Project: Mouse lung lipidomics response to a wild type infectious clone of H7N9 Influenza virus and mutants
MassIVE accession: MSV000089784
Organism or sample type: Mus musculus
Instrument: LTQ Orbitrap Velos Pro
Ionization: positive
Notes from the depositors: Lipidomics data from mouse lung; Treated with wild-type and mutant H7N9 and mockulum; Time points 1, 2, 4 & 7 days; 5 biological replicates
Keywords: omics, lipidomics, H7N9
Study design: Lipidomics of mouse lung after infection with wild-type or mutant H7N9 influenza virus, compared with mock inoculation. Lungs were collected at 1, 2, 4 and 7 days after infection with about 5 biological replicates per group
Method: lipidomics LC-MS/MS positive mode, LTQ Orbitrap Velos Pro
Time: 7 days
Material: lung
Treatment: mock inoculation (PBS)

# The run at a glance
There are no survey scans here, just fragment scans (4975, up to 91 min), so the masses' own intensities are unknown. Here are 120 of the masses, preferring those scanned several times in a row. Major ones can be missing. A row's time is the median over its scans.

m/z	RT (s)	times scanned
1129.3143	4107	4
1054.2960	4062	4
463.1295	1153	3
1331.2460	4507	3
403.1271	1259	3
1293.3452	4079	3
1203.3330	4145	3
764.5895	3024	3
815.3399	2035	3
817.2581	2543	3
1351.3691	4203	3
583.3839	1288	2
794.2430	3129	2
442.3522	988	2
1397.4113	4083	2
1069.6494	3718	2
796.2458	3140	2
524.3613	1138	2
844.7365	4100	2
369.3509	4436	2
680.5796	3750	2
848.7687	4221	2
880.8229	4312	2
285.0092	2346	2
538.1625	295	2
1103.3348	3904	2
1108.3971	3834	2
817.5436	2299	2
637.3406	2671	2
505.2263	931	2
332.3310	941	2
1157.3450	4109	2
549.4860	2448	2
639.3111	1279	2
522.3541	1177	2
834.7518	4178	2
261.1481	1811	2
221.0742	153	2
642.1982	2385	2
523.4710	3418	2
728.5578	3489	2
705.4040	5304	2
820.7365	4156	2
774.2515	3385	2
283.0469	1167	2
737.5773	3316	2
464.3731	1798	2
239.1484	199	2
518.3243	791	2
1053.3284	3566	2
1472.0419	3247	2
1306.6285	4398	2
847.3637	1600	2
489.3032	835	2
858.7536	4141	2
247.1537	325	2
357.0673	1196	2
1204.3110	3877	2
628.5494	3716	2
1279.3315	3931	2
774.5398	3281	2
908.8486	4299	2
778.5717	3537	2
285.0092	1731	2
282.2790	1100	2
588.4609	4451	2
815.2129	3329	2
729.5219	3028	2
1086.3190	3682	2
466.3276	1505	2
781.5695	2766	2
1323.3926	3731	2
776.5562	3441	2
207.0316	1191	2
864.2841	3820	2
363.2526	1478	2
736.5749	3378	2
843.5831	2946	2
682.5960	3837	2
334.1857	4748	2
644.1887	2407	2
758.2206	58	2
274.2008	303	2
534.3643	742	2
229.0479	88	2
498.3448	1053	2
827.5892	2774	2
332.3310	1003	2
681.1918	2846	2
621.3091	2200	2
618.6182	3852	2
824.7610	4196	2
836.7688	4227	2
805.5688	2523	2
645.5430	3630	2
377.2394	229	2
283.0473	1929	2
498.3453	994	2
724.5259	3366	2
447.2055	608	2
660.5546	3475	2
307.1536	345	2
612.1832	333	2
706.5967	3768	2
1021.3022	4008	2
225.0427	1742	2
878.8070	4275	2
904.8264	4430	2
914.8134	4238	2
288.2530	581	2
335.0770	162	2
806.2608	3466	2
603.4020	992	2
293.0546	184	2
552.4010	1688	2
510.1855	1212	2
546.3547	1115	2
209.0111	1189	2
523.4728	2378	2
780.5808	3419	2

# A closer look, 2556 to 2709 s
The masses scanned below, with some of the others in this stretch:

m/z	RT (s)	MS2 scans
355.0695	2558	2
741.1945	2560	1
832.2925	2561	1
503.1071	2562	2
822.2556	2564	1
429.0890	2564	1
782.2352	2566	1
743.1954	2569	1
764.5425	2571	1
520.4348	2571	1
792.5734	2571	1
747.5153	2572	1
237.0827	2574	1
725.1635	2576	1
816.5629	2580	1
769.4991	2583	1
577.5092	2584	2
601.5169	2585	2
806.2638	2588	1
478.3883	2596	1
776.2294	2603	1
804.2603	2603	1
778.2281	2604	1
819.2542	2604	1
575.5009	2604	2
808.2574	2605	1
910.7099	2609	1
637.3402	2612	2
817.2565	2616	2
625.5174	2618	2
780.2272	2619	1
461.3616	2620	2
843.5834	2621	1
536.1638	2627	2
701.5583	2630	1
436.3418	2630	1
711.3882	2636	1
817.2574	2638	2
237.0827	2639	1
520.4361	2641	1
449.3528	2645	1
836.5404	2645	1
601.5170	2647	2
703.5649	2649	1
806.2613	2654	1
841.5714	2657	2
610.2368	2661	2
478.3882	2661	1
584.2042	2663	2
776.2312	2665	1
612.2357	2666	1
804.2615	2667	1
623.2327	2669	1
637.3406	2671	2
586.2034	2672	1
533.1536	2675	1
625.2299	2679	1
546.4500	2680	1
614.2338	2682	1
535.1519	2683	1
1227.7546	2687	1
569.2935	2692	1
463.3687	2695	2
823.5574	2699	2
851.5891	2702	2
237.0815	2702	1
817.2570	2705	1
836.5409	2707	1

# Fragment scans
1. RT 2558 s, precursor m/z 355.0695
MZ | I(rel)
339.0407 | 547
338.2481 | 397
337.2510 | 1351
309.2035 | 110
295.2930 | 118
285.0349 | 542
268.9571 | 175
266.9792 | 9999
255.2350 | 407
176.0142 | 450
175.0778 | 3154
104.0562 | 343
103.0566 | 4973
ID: Reads as inorganic or metal-containing ion.

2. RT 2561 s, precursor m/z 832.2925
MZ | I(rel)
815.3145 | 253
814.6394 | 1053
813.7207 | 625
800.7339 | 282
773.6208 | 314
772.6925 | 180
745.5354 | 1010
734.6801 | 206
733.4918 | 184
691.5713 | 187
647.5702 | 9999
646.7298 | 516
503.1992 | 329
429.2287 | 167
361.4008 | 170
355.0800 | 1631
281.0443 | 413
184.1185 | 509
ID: Reads as siloxane background ion. A better scan would help confirm this.

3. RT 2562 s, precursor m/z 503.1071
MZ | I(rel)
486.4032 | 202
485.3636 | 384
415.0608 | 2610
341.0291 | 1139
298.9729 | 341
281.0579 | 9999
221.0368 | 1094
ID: Reads as siloxane background ion. A better scan would help confirm this.

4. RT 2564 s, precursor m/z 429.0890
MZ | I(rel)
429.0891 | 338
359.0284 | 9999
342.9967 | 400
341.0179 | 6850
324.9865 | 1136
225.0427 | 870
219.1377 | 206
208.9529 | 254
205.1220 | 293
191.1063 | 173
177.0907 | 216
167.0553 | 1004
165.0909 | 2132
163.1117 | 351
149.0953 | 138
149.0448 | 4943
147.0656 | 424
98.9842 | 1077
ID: Reads as siloxane background ion.

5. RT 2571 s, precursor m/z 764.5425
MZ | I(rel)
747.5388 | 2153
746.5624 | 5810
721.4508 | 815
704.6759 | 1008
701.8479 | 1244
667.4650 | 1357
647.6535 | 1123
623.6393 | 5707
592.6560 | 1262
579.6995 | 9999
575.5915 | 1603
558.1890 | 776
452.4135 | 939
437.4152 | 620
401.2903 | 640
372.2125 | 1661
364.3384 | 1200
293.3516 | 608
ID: Ion formula probably C40H79NO10P+. A better scan would help confirm this. Some main peaks are unassigned, so the spectrum may be mixed.

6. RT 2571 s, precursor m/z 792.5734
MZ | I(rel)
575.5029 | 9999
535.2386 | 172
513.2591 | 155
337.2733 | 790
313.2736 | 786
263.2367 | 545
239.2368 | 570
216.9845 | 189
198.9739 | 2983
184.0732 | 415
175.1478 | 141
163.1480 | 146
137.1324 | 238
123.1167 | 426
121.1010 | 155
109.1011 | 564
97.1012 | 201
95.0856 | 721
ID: Ion formula probably C42H83NO10P+.
Peak formulas, by exact mass: 95.0856 C7H11+; 109.1011 C8H13+; 123.1167 C9H15+; 184.0732 C5H15NO4P+; 239.2368 C16H31O+; 263.2367 C18H31O+; 313.2736 C19H37O3+; 337.2733 C21H37O3+; 575.5029 C37H67O4+

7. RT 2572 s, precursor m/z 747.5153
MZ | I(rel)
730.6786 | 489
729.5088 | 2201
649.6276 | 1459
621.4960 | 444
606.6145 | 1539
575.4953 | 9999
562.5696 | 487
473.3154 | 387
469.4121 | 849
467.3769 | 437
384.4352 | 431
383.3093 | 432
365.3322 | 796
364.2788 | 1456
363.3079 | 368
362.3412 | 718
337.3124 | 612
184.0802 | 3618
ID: Likely formula C40H75O10P ([M+H]+, ion C40H76O10P+).
Peak formulas, by exact mass: 729.5088 C40H74O9P+ (loss of H2O)

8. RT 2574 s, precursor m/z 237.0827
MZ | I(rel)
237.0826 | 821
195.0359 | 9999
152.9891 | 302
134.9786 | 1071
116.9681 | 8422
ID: Reads as inorganic or metal-containing ion.

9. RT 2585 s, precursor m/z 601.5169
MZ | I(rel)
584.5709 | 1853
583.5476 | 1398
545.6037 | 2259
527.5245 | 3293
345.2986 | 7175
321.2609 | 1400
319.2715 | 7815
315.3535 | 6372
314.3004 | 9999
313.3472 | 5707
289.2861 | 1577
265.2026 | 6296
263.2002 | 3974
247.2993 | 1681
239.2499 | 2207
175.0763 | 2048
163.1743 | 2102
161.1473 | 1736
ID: Ion formula C39H69O4+; adduct and structure open. A better scan would help confirm this.

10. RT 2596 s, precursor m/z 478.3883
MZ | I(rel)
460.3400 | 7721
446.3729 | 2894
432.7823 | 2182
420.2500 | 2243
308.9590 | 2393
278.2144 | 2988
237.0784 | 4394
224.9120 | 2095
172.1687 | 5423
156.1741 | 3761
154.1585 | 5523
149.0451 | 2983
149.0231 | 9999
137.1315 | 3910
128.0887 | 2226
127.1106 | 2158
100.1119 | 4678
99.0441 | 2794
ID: Ion formula probably C29H52NO4+.

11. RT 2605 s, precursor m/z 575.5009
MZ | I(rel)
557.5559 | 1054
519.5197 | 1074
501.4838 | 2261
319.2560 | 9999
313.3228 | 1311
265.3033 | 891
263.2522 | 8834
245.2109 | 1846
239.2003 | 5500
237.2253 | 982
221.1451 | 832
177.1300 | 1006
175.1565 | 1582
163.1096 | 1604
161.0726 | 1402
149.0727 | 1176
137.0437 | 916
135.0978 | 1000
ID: Ion formula C37H67O4+; adduct and structure open. A better scan would help confirm this.

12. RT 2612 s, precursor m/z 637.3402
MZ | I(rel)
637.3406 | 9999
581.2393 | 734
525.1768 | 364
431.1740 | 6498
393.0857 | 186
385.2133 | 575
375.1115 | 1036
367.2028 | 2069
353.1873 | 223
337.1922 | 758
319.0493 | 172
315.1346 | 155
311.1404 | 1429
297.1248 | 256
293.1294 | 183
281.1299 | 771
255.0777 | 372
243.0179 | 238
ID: Formula candidates: C34H55O7P2+ 0.39. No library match.

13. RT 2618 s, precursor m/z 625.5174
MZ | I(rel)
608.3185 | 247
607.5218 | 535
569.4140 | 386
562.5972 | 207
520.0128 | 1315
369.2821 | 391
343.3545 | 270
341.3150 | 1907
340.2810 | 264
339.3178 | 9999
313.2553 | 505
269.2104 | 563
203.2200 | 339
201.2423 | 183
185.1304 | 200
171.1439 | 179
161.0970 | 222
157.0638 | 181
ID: Ion formula C41H69O4+; adduct and structure open. A better scan would help confirm this. Some main peaks are unassigned, so the spectrum may be mixed.

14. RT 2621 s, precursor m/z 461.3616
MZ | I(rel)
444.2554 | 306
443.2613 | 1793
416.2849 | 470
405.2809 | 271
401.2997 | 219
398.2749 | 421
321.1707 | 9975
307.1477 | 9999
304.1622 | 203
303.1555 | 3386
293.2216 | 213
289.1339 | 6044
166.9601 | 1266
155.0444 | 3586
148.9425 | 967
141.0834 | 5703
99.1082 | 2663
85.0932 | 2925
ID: Ion formula C29H49O4+; adduct and structure open. A better scan would help confirm this. Some main peaks are unassigned, so the spectrum may be mixed.

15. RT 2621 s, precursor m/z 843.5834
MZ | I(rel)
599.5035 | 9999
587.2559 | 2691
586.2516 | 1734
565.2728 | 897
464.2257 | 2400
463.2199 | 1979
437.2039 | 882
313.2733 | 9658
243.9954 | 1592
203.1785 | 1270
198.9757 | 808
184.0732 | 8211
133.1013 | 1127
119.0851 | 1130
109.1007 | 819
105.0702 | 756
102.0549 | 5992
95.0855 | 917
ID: By mass alone: 133.1013 C10H13+, 119.0851 C9H11+, 109.1007 C8H13+, 105.0702 C8H9+, 102.0549 C4H8NO2+, 95.0855 C7H11+. No confident formula. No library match.

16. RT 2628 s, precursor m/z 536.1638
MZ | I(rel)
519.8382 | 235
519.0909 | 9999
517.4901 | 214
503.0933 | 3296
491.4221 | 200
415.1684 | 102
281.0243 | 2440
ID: Reads as siloxane background ion. A better scan would help confirm this.

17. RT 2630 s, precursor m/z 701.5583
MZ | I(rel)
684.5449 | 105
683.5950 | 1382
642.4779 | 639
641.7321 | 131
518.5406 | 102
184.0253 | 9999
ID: Likely the lipid SM 34:2;O2 (C39H77N2O6P, [M+H]+). Another ion of the same compound would help confirm this.

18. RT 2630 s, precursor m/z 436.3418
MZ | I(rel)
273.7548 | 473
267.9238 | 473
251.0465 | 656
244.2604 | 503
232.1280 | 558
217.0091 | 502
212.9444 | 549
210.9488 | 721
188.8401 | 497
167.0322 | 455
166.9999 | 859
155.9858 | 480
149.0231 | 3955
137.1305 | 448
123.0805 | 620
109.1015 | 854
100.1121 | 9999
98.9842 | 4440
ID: By mass alone: 123.0805 C8H11O+, 109.1015 C8H13+, 100.1121 C6H14N+. No confident formula. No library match.

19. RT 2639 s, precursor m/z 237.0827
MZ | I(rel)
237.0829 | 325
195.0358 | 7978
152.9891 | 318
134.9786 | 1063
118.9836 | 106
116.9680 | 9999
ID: Reads as inorganic or metal-containing ion.

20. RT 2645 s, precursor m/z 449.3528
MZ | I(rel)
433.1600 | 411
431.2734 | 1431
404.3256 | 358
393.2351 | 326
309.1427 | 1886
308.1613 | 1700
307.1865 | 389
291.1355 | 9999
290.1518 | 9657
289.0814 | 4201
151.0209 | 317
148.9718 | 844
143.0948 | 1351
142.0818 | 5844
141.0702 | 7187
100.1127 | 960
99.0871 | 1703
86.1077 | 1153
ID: By mass alone: 141.0702 C11H9+, 100.1127 C6H14N+. No confident formula. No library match.

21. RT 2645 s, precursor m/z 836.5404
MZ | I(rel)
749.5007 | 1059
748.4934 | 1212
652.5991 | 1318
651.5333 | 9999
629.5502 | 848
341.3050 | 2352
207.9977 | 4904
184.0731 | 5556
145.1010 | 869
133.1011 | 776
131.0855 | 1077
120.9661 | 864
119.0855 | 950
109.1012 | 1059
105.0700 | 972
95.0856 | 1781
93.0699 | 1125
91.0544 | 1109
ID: Ion formula C46H79NO10P+; adduct and structure open.
Peak formulas, by exact mass: 91.0544 C7H7+; 93.0699 C7H9+; 95.0856 C7H11+; 105.0700 C8H9+; 109.1012 C8H13+; 119.0855 C9H11+; 131.0855 C10H11+; 133.1011 C10H13+; 145.1010 C11H13+; 184.0731 C5H15NO4P+; 341.3050 C21H41O3+; 629.5502 C41H73O4+; 748.4934 C42H71NO8P+ (loss of C4H8O2)

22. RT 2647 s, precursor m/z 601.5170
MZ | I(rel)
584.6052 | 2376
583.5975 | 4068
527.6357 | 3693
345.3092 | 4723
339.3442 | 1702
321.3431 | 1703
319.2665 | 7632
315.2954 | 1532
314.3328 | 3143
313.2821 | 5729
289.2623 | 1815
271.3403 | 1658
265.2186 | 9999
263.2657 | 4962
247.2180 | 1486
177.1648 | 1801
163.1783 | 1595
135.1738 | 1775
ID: Ion formula probably C39H69O4+. A better scan would help confirm this.

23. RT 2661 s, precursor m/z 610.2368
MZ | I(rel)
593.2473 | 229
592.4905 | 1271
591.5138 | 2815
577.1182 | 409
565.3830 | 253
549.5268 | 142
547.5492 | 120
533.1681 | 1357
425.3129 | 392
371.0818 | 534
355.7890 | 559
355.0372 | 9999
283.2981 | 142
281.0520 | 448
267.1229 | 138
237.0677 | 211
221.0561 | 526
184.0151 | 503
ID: Reads as siloxane background ion. A better scan would help confirm this.

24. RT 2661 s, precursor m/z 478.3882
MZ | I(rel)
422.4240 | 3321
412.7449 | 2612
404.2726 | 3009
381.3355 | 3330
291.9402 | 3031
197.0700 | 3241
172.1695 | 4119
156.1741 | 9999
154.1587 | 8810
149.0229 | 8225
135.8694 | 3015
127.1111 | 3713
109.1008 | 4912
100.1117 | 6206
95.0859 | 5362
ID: Ion formula probably C29H52NO4+.
Peak formulas, by exact mass: 95.0859 C7H11+; 100.1117 C6H14N+; 109.1008 C8H13+; 127.1111 C8H15O+; 149.0229 C8H5O3+; 154.1587 C10H20N+; 156.1741 C10H22N+; 172.1695 C10H22NO+; 381.3355 C24H45O3+ (loss of C5H7NO)

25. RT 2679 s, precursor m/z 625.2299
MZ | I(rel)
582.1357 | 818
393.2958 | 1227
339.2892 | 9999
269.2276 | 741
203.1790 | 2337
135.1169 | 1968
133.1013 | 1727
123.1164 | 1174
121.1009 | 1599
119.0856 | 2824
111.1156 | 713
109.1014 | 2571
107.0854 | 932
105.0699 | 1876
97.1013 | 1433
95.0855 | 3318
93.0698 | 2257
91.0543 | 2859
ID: By mass alone: 135.1169 C10H15+, 133.1013 C10H13+, 123.1164 C9H15+, 121.1009 C9H13+, 119.0856 C9H11+, 109.1014 C8H13+, 107.0854 C8H11+, 105.0699 C8H9+, 97.1013 C7H13+, 95.0855 C7H11+, 93.0698 C7H9+, 91.0543 C7H7+. Formula candidates: C24H42NaO17+ 0.36; C26H41O17+ 0.22. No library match.

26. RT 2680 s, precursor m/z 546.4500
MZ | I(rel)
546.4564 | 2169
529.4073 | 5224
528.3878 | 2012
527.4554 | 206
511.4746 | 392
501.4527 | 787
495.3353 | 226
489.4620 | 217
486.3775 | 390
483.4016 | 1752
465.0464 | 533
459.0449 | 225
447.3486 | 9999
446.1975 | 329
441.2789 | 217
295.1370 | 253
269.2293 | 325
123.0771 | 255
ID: Ion formula probably C34H60NO4+.
Peak formulas, by exact mass: 447.3486 C28H47O4+ (loss of C6H13N); 546.4564 C34H60NO4+ (precursor)

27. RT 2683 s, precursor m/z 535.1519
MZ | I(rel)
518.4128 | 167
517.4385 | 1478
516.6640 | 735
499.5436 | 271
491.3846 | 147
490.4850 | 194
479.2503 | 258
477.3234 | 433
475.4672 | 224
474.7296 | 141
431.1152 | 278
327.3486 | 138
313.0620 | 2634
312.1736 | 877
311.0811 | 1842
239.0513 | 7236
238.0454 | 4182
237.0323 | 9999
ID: Formula candidates: C22H28N2NaO12+ 0.29. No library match.

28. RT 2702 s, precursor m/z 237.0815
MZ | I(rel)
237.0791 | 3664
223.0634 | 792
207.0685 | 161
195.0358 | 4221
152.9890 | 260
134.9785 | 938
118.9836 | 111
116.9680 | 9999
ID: Reads as inorganic or metal-containing ion.

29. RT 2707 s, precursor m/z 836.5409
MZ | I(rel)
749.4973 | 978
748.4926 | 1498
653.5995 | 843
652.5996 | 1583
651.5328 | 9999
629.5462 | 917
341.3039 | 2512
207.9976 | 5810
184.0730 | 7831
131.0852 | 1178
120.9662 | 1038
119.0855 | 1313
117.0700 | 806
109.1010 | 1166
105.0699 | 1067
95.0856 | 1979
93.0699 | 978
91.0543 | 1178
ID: Ion formula C46H79NO10P+; adduct and structure open.
Peak formulas, by exact mass: 91.0543 C7H7+; 93.0699 C7H9+; 95.0856 C7H11+; 105.0699 C8H9+; 109.1010 C8H13+; 117.0700 C9H9+; 119.0855 C9H11+; 131.0852 C10H11+; 184.0730 C5H15NO4P+; 341.3039 C21H41O3+; 652.5996 C44H78NO2+; 748.4926 C42H71NO8P+ (loss of C4H8O2)

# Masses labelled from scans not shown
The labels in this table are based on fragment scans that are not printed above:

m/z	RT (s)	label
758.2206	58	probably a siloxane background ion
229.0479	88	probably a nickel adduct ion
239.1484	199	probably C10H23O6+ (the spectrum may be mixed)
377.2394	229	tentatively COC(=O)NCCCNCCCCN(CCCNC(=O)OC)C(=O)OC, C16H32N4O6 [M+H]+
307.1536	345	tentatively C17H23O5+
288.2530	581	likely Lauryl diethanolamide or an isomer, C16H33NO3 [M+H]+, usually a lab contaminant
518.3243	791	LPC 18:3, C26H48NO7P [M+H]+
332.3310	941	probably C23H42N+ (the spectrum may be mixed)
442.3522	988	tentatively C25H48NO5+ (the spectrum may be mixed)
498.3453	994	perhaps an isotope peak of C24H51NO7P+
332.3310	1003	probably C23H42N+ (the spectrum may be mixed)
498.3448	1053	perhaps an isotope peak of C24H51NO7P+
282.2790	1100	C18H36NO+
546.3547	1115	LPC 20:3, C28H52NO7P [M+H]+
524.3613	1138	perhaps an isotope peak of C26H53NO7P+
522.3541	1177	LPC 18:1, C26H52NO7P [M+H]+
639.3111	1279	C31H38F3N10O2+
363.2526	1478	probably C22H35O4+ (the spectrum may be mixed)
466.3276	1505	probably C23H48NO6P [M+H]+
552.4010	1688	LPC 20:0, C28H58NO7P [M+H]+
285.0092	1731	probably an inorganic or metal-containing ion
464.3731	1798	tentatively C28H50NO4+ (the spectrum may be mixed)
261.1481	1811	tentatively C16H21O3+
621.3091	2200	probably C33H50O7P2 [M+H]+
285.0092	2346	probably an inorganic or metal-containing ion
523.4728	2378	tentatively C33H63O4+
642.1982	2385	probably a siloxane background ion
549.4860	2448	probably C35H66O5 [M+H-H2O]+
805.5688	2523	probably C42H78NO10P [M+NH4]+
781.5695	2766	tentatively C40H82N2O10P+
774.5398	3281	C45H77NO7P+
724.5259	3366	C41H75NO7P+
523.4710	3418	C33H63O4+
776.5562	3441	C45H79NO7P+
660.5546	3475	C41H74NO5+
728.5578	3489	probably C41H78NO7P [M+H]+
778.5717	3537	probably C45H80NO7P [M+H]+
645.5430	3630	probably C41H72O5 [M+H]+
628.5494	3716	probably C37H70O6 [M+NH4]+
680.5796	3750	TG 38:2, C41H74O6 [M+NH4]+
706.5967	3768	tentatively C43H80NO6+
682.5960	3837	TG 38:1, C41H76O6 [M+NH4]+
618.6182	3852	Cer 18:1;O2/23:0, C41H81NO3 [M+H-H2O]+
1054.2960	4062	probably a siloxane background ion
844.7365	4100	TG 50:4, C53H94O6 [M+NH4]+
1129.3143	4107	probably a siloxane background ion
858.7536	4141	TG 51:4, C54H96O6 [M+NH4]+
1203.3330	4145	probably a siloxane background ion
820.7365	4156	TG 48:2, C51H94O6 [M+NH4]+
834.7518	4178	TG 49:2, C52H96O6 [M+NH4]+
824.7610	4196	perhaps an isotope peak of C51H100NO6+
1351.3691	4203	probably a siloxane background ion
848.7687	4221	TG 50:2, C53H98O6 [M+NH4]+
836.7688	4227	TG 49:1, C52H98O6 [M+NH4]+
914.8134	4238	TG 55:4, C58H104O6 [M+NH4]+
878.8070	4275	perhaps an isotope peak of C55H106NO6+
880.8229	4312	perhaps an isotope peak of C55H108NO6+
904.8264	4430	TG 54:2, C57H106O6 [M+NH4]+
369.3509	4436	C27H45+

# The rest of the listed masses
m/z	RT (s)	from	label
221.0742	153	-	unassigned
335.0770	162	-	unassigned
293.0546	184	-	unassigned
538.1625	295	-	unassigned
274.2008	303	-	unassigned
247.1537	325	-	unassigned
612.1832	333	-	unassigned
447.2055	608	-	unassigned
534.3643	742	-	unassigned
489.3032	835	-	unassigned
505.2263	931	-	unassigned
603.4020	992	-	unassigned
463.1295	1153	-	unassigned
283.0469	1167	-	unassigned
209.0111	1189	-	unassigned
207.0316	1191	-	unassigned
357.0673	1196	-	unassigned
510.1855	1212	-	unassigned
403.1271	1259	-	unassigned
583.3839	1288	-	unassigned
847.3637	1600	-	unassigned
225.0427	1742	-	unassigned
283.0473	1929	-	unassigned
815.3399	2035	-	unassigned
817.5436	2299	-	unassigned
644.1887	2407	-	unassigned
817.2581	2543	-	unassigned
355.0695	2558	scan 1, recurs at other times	probably an inorganic or metal-containing ion (perhaps background, or a peak's tail)
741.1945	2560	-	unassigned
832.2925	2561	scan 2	probably a siloxane background ion
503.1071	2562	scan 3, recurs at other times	probably a siloxane background ion (perhaps background, or a peak's tail)
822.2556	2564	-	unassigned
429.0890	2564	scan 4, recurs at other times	probably a siloxane background ion (perhaps background, or a peak's tail)
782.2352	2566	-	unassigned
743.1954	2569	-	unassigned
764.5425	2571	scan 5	tentatively C40H79NO10P+ (the spectrum may be mixed)
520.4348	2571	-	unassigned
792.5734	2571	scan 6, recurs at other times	tentatively C42H83NO10P+ (perhaps background, or a peak's tail)
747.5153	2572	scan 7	probably C40H75O10P [M+H]+
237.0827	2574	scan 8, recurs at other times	probably an inorganic or metal-containing ion (perhaps background, or a peak's tail)
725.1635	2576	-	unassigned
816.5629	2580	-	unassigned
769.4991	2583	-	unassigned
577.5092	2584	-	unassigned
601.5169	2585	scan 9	probably C39H69O4+
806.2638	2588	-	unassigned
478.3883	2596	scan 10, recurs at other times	tentatively C29H52NO4+ (perhaps background, or a peak's tail)
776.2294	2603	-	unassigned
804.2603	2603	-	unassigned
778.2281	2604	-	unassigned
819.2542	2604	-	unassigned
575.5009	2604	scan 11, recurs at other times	probably C37H67O4+ (perhaps background, or a peak's tail)
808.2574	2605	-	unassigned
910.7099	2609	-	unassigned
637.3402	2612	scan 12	unassigned
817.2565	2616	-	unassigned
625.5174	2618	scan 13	probably C41H69O4+ (the spectrum may be mixed)
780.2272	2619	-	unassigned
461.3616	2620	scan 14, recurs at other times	probably C29H49O4+ (the spectrum may be mixed) (perhaps background, or a peak's tail)
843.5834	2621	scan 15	unassigned
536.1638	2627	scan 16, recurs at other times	probably a siloxane background ion (perhaps background, or a peak's tail)
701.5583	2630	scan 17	likely SM 34:2;O2, C39H77N2O6P [M+H]+
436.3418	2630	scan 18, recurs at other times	unassigned (perhaps background, or a peak's tail)
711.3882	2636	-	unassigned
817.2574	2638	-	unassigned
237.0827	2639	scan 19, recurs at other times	probably an inorganic or metal-containing ion (perhaps background, or a peak's tail)
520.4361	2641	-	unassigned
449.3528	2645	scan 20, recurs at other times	unassigned (perhaps background, or a peak's tail)
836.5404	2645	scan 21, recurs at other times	C46H79NO10P+ (perhaps background, or a peak's tail)
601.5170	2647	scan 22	tentatively C39H69O4+
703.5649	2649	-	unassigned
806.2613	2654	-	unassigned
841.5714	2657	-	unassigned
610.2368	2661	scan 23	probably a siloxane background ion
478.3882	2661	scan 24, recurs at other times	tentatively C29H52NO4+ (perhaps background, or a peak's tail)
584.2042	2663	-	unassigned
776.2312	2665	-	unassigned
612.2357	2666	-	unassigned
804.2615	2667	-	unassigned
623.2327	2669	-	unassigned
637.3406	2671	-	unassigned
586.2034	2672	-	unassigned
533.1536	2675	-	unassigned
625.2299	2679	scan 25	unassigned
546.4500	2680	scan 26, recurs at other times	tentatively C34H60NO4+ (perhaps background, or a peak's tail)
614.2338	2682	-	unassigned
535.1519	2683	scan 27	unassigned
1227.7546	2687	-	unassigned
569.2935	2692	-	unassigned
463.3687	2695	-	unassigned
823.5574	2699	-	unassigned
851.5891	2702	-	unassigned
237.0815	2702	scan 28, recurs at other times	probably an inorganic or metal-containing ion (perhaps background, or a peak's tail)
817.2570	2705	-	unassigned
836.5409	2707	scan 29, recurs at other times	C46H79NO10P+ (perhaps background, or a peak's tail)
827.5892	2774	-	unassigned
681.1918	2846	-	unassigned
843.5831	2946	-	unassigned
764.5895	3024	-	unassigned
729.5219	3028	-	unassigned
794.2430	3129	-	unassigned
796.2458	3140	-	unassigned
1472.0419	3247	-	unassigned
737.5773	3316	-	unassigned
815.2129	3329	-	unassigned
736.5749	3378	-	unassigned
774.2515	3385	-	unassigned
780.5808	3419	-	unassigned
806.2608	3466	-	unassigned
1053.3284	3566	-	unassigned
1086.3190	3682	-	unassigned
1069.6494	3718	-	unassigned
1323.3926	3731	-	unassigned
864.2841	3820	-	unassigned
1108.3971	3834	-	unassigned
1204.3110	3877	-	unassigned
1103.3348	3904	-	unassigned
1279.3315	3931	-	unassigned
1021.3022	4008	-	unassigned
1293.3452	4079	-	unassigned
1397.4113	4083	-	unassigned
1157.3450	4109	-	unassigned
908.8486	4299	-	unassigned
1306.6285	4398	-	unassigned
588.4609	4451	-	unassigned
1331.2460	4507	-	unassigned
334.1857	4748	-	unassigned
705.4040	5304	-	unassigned